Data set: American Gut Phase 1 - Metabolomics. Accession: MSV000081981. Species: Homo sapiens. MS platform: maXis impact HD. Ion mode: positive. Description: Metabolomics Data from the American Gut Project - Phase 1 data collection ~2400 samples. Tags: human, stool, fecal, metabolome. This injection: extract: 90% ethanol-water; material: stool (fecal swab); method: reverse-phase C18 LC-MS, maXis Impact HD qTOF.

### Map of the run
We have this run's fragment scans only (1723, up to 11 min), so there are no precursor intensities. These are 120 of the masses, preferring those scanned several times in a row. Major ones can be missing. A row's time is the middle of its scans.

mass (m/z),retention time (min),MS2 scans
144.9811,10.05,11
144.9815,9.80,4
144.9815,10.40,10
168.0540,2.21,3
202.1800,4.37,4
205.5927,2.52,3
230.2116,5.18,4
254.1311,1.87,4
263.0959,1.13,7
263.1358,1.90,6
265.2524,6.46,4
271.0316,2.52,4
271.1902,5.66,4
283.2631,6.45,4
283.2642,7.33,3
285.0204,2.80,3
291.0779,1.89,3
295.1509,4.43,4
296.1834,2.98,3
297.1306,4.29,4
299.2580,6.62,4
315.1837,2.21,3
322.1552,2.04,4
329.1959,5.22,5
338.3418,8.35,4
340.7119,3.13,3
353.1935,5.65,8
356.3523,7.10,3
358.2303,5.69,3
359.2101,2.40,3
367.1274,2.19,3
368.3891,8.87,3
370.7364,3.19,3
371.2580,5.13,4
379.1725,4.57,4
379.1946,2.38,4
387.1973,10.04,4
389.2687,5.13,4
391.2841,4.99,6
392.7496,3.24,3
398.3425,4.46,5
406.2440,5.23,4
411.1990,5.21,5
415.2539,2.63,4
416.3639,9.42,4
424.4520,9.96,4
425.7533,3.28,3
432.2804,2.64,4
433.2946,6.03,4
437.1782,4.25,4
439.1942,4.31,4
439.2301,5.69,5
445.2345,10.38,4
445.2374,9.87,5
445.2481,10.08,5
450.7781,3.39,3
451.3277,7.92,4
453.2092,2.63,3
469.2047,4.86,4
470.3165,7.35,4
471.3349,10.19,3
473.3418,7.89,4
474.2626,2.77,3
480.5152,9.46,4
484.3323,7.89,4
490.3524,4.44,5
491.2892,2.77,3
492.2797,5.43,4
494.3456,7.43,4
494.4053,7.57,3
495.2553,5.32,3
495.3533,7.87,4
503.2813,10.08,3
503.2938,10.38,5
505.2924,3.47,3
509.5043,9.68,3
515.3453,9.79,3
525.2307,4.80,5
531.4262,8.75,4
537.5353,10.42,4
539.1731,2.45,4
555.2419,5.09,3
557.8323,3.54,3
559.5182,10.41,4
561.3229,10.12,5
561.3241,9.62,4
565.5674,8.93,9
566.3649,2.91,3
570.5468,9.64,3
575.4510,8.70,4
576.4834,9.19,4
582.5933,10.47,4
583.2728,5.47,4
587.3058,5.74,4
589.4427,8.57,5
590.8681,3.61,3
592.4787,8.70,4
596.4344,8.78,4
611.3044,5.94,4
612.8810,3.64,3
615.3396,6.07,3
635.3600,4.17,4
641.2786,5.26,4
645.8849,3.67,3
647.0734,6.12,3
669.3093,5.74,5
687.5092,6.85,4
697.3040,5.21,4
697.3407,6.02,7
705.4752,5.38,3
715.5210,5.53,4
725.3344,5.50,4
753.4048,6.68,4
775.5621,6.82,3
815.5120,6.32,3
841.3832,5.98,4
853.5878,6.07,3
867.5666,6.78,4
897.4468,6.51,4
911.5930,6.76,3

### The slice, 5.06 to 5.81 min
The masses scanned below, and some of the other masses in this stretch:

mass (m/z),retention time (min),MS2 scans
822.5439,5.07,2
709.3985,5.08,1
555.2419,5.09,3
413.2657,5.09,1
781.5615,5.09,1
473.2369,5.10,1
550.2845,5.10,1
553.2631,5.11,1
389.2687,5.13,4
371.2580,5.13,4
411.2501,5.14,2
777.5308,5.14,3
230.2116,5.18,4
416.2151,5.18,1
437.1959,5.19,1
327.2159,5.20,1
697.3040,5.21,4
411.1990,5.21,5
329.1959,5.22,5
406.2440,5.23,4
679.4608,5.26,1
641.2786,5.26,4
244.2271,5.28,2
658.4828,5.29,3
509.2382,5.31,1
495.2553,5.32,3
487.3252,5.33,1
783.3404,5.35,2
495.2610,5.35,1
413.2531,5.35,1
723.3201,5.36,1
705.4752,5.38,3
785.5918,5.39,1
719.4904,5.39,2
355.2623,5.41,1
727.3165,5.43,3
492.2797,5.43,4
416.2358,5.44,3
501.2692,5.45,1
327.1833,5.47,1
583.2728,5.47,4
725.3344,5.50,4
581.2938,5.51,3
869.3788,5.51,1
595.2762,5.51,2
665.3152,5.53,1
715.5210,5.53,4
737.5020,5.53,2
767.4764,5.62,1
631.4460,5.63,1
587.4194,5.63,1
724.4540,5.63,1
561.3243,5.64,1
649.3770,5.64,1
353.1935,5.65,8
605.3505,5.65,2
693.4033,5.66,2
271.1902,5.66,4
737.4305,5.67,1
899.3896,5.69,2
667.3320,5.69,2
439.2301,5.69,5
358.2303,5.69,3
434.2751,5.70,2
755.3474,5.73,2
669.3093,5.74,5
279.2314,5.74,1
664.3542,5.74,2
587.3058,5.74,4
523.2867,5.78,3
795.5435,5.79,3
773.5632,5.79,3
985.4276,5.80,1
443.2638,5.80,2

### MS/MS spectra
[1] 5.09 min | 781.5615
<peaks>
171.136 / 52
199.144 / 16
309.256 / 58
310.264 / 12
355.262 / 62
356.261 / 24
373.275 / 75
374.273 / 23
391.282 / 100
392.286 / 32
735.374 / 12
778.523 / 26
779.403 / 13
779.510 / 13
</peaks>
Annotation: The ion is C48H77O8+. Confidence 0.99.
Annotated peaks: 309.256 C23H33+; 310.264 C23H34+•; 355.262 C24H35O2+; 373.275 C24H37O3+; 391.282 C24H39O4+

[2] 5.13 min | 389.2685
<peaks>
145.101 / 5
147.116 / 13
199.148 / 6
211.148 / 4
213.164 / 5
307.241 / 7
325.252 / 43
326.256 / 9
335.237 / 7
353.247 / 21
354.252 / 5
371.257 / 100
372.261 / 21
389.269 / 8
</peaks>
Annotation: The ion is C24H37O4+. Confidence 1.00.
Annotated peaks: 145.101 C11H13+; 147.116 C11H15+; 199.148 C15H19+ (loss of C9H18O4); 211.148 C16H19+ (loss of C8H18O4); 213.164 C16H21+ (loss of C8H16O4); 307.241 C23H31+; 325.252 C23H33O+ (loss of CH2O2 + H2O); 335.237 C24H31O+ (loss of 3 H2O); 353.247 C24H33O2+ (loss of 2 H2O); 371.257 C24H35O3+ (loss of H2O); 389.269 precursor

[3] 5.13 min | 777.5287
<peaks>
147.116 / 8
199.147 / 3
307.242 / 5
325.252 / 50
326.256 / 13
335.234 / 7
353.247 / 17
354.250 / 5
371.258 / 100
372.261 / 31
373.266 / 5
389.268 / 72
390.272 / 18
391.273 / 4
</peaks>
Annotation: The ion is C48H73O8+. Confidence 1.00. Class: Steroids and steroid derivatives.
Annotated peaks: 147.116 C11H15+; 307.242 C23H31+; 325.252 C23H33O+; 353.247 C24H33O2+; 371.258 C24H35O3+; 389.268 C24H37O4+

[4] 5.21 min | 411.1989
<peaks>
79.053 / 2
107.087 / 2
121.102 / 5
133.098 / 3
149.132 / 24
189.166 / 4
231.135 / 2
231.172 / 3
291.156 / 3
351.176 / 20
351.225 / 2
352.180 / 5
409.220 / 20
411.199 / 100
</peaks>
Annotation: C19H32NaO8+; most likely C19H32O8 as [M+Na]+. No structure assigned. Confidence 0.94.
Annotated peaks: 121.102 C9H13+; 149.132 C11H17+; 231.135 C13H20NaO2+ (loss of C6H12O6); 231.172 C14H24NaO+ (loss of C5H8O7); 291.156 C15H24NaO4+ (loss of C4H8O4); 351.176 C17H28NaO6+ (loss of C2H4O2); 411.199 precursor

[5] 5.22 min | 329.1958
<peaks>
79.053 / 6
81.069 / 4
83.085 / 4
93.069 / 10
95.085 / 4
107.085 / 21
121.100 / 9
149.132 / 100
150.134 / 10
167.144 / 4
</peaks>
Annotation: C17H29O6+; most likely C17H28O6 as [M+H]+. No structure assigned. Confidence 0.90.
Annotated peaks: 79.053 C6H7+; 83.085 C6H11+; 95.085 C7H11+; 107.085 C8H11+; 121.100 C9H13+; 149.132 C11H17+ (loss of C6H12O6)

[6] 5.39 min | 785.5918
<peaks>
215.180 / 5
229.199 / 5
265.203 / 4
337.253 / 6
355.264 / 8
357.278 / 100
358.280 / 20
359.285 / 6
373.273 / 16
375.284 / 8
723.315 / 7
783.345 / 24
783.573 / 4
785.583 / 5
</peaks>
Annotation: The ion is C48H81O8+. Confidence 1.00.
Ranked candidates for C24H40O4 [2M+H]+: 0.10 Deoxycholic acid, CC(CCC(=O)O)C1CCC2C3CCC4CC(O)CCC4(C)C3CC(O)C12C; 0.06 ChenoDeoxyCholic acid, CC(CCC(=O)O)C1CCC2C3C(O)CC4CC(O)CCC4(C)C3CCC12C; 0.06 Isodeoxycholic acid, CC(CCC(=O)O)C1CCC2C3C(O)CC4CCCCC4(C)C3CC(O)C12C; 0.05 1beta,3alpha-Dihydroxy-5beta-cholan-24-oic Acid, CC(CCC(=O)O)C1CCC2C3CCC4CC(O)CC(O)C4(C)C3CCC12C; 0.05 Hyodeoxycholic acid, CC(CCC(=O)O)C1CCC2C3CC(O)C4CC(O)CCC4(C)C3CCC12C; 0.68 something else
Annotated peaks: 215.180 C16H23+; 337.253 C24H33O+; 355.264 C24H35O2+; 357.278 C24H37O2+; 373.273 C24H37O3+; 785.583 precursor

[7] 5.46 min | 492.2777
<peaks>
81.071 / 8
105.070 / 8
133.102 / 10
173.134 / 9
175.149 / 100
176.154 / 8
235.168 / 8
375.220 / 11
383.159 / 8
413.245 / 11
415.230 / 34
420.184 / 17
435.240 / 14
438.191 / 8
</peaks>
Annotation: C23H42NO10+; most likely C23H38O10 as [M+NH4]+. No structure assigned. A better scan would help confirm this. Confidence 0.82.
Annotated peaks: 81.071 C6H9+; 105.070 C8H9+; 175.149 C13H19+; 235.168 C15H23O2+; 415.230 C21H35O8+ (loss of C2H7NO2); 420.184 C18H30NO10+ (loss of C5H12)

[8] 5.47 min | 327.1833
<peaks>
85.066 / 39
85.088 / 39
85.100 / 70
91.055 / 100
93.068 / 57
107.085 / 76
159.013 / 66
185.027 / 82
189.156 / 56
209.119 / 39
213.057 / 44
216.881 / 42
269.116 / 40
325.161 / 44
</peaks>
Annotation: By mass alone: 107.085 C8H11+.

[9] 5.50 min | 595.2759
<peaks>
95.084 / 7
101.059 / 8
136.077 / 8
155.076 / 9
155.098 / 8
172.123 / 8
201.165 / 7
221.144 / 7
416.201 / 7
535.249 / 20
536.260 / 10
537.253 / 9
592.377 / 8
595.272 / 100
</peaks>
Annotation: Tentative composition C28H44NaO12+. A better scan would help confirm this.

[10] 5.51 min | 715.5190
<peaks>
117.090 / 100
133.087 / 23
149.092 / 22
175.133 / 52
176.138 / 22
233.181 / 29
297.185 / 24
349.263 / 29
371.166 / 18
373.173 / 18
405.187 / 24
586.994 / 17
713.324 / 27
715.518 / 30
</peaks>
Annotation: The ion is C36H75O13+. A better scan would help confirm this.

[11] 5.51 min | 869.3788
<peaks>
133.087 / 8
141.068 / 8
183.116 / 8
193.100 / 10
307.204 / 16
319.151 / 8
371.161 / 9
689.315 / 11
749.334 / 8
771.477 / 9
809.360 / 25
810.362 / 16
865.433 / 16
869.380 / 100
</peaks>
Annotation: Tentative composition C40H62NaO19+. Confidence 0.81.
Annotated peaks: 183.116 C14H15+; 193.100 C15H13+; 319.151 C16H24NaO5+; 689.315 C34H50NaO13+ (loss of C6H12O6); 869.380 precursor

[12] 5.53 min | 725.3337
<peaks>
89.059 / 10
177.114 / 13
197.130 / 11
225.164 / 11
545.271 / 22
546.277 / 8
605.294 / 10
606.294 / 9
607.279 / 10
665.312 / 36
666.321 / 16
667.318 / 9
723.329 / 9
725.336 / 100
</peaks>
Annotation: Tentative composition C34H54NaO15+. A better scan would help confirm this.

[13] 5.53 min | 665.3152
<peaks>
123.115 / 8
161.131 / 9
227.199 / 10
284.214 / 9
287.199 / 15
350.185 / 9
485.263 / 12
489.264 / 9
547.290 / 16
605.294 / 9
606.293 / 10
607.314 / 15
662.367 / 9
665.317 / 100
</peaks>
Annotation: Tentative composition C32H50NaO13+.

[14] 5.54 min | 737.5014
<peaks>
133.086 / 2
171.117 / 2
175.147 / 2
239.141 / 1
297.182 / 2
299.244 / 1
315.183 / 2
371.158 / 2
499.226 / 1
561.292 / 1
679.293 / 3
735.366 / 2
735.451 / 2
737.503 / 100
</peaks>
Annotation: Tentative composition C36H74NaO13+. This ion alone may not settle the call.

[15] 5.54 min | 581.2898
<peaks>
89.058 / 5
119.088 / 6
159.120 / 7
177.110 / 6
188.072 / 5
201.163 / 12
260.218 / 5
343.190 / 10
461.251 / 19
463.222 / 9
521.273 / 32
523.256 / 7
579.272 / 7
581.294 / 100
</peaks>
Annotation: Tentative composition C28H46NaO11+. A better scan would help confirm this.

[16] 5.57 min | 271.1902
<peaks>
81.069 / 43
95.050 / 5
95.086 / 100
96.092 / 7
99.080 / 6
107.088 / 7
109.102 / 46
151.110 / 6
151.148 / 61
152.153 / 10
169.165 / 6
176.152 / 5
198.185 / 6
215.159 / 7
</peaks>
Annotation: C15H27O4+; most likely C15H26O4 as [M+H]+. No structure assigned. A better scan would help confirm this. Confidence 0.88.
Annotated peaks: 81.069 C6H9+ (loss of C9H18O4); 95.086 C7H11+ (loss of C8H16O4); 99.080 C6H11O+ (loss of C9H16O3); 151.148 C11H19+ (loss of C4H8O4)

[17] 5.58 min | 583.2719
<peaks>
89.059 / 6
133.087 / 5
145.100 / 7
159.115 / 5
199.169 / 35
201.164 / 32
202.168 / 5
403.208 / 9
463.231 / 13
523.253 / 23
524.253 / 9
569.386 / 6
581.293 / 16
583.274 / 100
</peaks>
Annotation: Tentative composition C27H44NaO12+. Confidence 0.58.
Annotated peaks: 89.059 C4H9O2+; 145.100 C11H13+; 199.169 C12H23O2+; 201.164 C15H21+; 403.208 C21H32NaO6+ (loss of C6H12O6); 583.274 precursor

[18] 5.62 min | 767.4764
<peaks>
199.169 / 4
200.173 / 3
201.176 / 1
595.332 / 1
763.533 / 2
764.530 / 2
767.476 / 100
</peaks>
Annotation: Tentatively CCCCCCCCCC(=O)OCCOCCOCCOCCOCCOCCOCCOCCOCCOCCOCCOCCOCCO (C36H72O15, [M+Na]+).

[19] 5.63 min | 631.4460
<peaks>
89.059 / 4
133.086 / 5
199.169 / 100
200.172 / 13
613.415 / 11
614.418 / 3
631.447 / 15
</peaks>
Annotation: Ranked ion formulas (unconfirmed): C40H59N2O4+ 0.22.

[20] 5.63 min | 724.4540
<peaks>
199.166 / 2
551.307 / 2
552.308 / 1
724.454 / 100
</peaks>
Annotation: Tentative composition C34H68NaO14+. What was isolated is the M+1 isotope of that ion.

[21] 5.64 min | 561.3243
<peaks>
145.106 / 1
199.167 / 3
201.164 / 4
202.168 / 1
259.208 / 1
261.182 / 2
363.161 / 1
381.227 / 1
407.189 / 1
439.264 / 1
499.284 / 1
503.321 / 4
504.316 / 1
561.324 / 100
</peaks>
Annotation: Tentatively CCCCCCCCCC(=O)OCCOCCOCCOCCOCCOCCOCCOCC(=O)O (C26H50O11, [M+Na]+). A better scan would help confirm this. Confidence 0.69.
Ranked candidates for C26H50O11 [M+Na]+: 0.69 CCCCCCCCCC(=O)OCCOCCOCCOCCOCCOCCOCCOCC(=O)O; 0.31 something else
Annotated peaks: 201.164 C15H21+; 261.182 C15H26NaO2+; 363.161 C14H28NaO9+ (loss of C12H22O2); 439.264 C22H40NaO7+ (loss of C4H10O4); 499.284 C24H44NaO9+ (loss of C2H6O2); 503.321 C26H47O9+; 561.324 precursor

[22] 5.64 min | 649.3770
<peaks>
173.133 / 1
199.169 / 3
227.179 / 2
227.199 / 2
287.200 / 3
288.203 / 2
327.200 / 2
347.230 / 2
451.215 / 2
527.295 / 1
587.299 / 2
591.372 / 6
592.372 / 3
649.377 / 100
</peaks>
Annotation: Tentative composition C30H58NaO13+. A better scan would help confirm this. Confidence 0.79.
Annotated peaks: 173.133 C13H17+; 199.169 C12H23O2+; 227.179 C17H23+; 227.199 C14H27O2+; 287.200 C19H27O2+; 327.200 C14H31O8+; 649.377 precursor

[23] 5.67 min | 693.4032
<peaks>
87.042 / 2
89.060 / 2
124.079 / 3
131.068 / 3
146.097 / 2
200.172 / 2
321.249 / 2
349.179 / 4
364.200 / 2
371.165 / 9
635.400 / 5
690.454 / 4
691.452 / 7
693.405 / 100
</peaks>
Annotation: Tentative composition C32H62NaO14+. This ion alone may not settle the call.

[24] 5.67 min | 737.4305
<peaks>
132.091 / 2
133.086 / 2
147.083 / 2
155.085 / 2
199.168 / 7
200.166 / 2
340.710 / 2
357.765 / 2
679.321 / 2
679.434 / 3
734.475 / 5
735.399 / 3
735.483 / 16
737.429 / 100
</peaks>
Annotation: The ion is C34H66NaO15+. This ion alone may not settle the call.

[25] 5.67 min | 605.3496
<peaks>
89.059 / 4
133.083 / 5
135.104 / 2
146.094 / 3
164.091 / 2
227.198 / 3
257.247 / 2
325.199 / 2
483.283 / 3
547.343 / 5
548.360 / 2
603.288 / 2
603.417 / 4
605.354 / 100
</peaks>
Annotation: By mass alone: 89.059 C4H9O2+.

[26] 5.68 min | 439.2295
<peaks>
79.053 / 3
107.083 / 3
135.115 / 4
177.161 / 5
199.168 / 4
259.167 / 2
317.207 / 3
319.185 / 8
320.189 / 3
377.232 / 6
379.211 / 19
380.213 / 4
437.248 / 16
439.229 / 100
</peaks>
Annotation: C21H36NaO8+; most likely C21H36O8 as [M+Na]+. No structure assigned. Confidence 0.95.
Annotated peaks: 199.168 C12H23O2+; 259.167 C15H24NaO2+ (loss of C6H12O6); 317.207 C18H30NaO3+ (loss of C3H6O5); 319.185 C17H28NaO4+ (loss of C4H8O4); 379.211 C21H31O6+; 439.229 precursor

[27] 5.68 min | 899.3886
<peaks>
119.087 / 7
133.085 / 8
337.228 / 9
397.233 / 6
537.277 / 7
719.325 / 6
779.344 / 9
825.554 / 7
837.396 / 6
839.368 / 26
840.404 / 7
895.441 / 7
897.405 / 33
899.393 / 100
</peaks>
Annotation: Tentative composition C41H64NaO20+. A better scan would help confirm this. Confidence 0.81.
Annotated peaks: 397.233 C23H34NaO4+; 537.277 C21H45O15+; 719.325 C35H52NaO14+ (loss of C6H12O6); 899.393 precursor

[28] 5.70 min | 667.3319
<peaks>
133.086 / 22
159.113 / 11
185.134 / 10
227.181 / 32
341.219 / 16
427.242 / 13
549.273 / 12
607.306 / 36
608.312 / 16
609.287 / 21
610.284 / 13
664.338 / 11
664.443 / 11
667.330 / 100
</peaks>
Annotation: Tentative composition C32H52NaO13+. A better scan would help confirm this.

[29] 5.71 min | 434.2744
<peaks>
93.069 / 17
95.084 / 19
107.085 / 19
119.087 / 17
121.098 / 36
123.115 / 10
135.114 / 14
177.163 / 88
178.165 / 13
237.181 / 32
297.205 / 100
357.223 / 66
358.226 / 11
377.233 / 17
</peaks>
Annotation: Elutes with scan 26, and the two masses fit one molecule, C21H36O8, as [M+Na]+ there and [M+NH4]+ here. That would make the ion C21H40NO8+.

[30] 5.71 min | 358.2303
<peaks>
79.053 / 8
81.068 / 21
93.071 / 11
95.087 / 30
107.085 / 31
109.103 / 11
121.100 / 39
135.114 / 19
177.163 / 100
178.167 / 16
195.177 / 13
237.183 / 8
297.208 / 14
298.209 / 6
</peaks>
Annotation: By mass alone: 121.100 C9H13+, 107.085 C8H11+, 93.071 C7H9+, 79.053 C6H7+.

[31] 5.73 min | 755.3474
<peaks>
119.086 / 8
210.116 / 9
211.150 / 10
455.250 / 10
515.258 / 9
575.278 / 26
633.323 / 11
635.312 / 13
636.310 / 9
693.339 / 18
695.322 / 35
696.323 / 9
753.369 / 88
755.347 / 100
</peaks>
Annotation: Tentative composition C35H56NaO16+. This ion alone may not settle the call.

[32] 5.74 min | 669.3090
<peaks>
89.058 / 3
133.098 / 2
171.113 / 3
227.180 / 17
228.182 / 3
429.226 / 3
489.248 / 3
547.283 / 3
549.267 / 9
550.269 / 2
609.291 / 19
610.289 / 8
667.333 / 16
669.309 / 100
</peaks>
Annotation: Tentative composition C31H50NaO14+. Confidence 0.71.
Annotated peaks: 227.180 C17H23+; 429.226 C23H34NaO6+; 669.309 precursor

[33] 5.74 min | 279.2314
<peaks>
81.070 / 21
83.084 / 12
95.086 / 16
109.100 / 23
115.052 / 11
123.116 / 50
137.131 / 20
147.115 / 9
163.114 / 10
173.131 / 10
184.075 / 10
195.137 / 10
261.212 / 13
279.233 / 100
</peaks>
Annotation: By mass alone: 123.116 C9H15+, 109.100 C8H13+, 95.086 C7H11+, 83.084 C6H11+, 81.070 C6H9+. Ranked ion formulas (unconfirmed): C18H31O2+ 0.41.

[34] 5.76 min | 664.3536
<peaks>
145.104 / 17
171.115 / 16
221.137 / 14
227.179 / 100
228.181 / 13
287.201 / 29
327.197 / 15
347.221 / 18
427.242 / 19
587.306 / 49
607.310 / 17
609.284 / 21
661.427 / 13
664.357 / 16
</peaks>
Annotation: Tentative composition C31H54NO14+. This ion alone may not settle the call. Confidence 0.79.
Annotated peaks: 221.137 C10H21O5+; 227.179 C17H23+; 287.201 C19H27O2+; 327.197 C24H25N+•; 347.221 C21H31O4+; 587.306 C29H47O12+ (loss of C2H7NO2); 664.357 precursor

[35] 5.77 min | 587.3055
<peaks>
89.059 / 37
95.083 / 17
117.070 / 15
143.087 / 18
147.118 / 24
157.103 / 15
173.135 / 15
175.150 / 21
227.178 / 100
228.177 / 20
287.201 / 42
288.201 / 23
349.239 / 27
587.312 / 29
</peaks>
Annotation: Tentative composition C29H47O12+. A better scan would help confirm this.

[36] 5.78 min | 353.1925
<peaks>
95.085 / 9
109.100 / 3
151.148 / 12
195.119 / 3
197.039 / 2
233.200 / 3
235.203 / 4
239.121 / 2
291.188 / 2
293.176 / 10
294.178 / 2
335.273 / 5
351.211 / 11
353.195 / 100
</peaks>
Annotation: Tentative composition C17H30NaO6+. A better scan would help confirm this.

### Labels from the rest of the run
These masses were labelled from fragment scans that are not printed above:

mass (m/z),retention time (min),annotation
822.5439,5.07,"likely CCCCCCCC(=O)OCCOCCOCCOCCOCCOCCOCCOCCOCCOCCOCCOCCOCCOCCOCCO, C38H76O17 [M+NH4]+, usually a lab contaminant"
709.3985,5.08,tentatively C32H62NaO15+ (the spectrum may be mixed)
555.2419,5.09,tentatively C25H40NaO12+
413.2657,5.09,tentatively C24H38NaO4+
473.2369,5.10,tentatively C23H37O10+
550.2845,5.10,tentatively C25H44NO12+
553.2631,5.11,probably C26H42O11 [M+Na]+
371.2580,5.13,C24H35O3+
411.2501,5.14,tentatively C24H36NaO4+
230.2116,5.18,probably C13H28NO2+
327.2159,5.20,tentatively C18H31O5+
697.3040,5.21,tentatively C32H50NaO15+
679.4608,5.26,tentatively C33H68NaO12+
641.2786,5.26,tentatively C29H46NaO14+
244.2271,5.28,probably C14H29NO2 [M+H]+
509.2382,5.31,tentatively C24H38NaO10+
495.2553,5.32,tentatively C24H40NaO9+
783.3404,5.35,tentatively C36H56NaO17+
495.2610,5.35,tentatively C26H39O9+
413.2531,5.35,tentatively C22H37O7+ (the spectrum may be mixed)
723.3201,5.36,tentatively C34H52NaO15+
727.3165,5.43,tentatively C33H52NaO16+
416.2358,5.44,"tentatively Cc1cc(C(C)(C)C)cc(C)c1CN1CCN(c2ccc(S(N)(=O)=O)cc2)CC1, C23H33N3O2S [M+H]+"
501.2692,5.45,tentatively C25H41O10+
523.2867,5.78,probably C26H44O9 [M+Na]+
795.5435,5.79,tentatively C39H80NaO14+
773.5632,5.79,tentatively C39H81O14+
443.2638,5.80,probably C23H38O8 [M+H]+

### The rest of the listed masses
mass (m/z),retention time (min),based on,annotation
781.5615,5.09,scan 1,C48H77O8+
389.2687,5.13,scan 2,C24H37O4+
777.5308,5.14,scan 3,C48H73O8+
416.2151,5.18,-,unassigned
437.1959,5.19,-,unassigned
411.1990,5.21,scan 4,probably C19H32O8 [M+Na]+
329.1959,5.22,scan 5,probably C17H28O6 [M+H]+
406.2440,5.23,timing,probably [M+NH4]+ of the molecule that gives 411.1990 (C19H32O8)
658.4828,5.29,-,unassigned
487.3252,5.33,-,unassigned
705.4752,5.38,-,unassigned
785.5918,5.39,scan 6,C48H81O8+
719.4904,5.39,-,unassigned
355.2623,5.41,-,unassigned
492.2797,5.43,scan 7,probably C23H38O10 [M+NH4]+
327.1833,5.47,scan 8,unassigned
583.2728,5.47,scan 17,tentatively C27H44NaO12+
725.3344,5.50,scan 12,tentatively C34H54NaO15+
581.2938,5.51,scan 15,tentatively C28H46NaO11+
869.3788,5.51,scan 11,tentatively C40H62NaO19+
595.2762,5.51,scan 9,tentatively C28H44NaO12+
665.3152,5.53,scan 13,tentatively C32H50NaO13+
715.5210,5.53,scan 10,probably C36H75O13+
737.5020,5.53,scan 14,tentatively C36H74NaO13+
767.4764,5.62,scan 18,"tentatively CCCCCCCCCC(=O)OCCOCCOCCOCCOCCOCCOCCOCCOCCOCCOCCOCCOCCO, C36H72O15 [M+Na]+, usually a lab contaminant"
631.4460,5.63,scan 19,unassigned
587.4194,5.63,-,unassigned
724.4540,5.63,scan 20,perhaps an isotope peak of C34H68NaO14+
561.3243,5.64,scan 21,"tentatively CCCCCCCCCC(=O)OCCOCCOCCOCCOCCOCCOCCOCC(=O)O, C26H50O11 [M+Na]+, usually a lab contaminant"
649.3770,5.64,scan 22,"tentatively C30H58NaO13+, in a PEG-type series, so probably a contaminant"
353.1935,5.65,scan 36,tentatively C17H30NaO6+
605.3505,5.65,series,"likely a PEG-type polymer or detergent, in a series with steps of C2H4O"
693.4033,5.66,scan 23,"tentatively C32H62NaO14+, in a PEG-type series, so probably a contaminant"
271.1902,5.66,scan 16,probably C15H26O4 [M+H]+
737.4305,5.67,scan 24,"probably C34H66NaO15+, in a PEG-type series, so probably a contaminant"
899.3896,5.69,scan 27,tentatively C41H64NaO20+
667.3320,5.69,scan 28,tentatively C32H52NaO13+
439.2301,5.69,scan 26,probably C21H36O8 [M+Na]+
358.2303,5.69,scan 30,unassigned
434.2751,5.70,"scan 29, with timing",probably [M+NH4]+ of the molecule that gives 439.2301 (C21H36O8)
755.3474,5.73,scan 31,tentatively C35H56NaO16+
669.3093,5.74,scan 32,tentatively C31H50NaO14+
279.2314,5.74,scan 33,unassigned
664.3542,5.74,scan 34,tentatively C31H54NO14+
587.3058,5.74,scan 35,tentatively C29H47O12+
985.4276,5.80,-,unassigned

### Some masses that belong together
- At 5.21 min, 2 masses probably come from one molecule, C19H32O8: 411.1990 [M+Na]+ and 406.2440 [M+NH4]+.
- At 5.69 min, 2 masses probably come from one molecule, C21H36O8: 439.2301 [M+Na]+ and 434.2751 [M+NH4]+.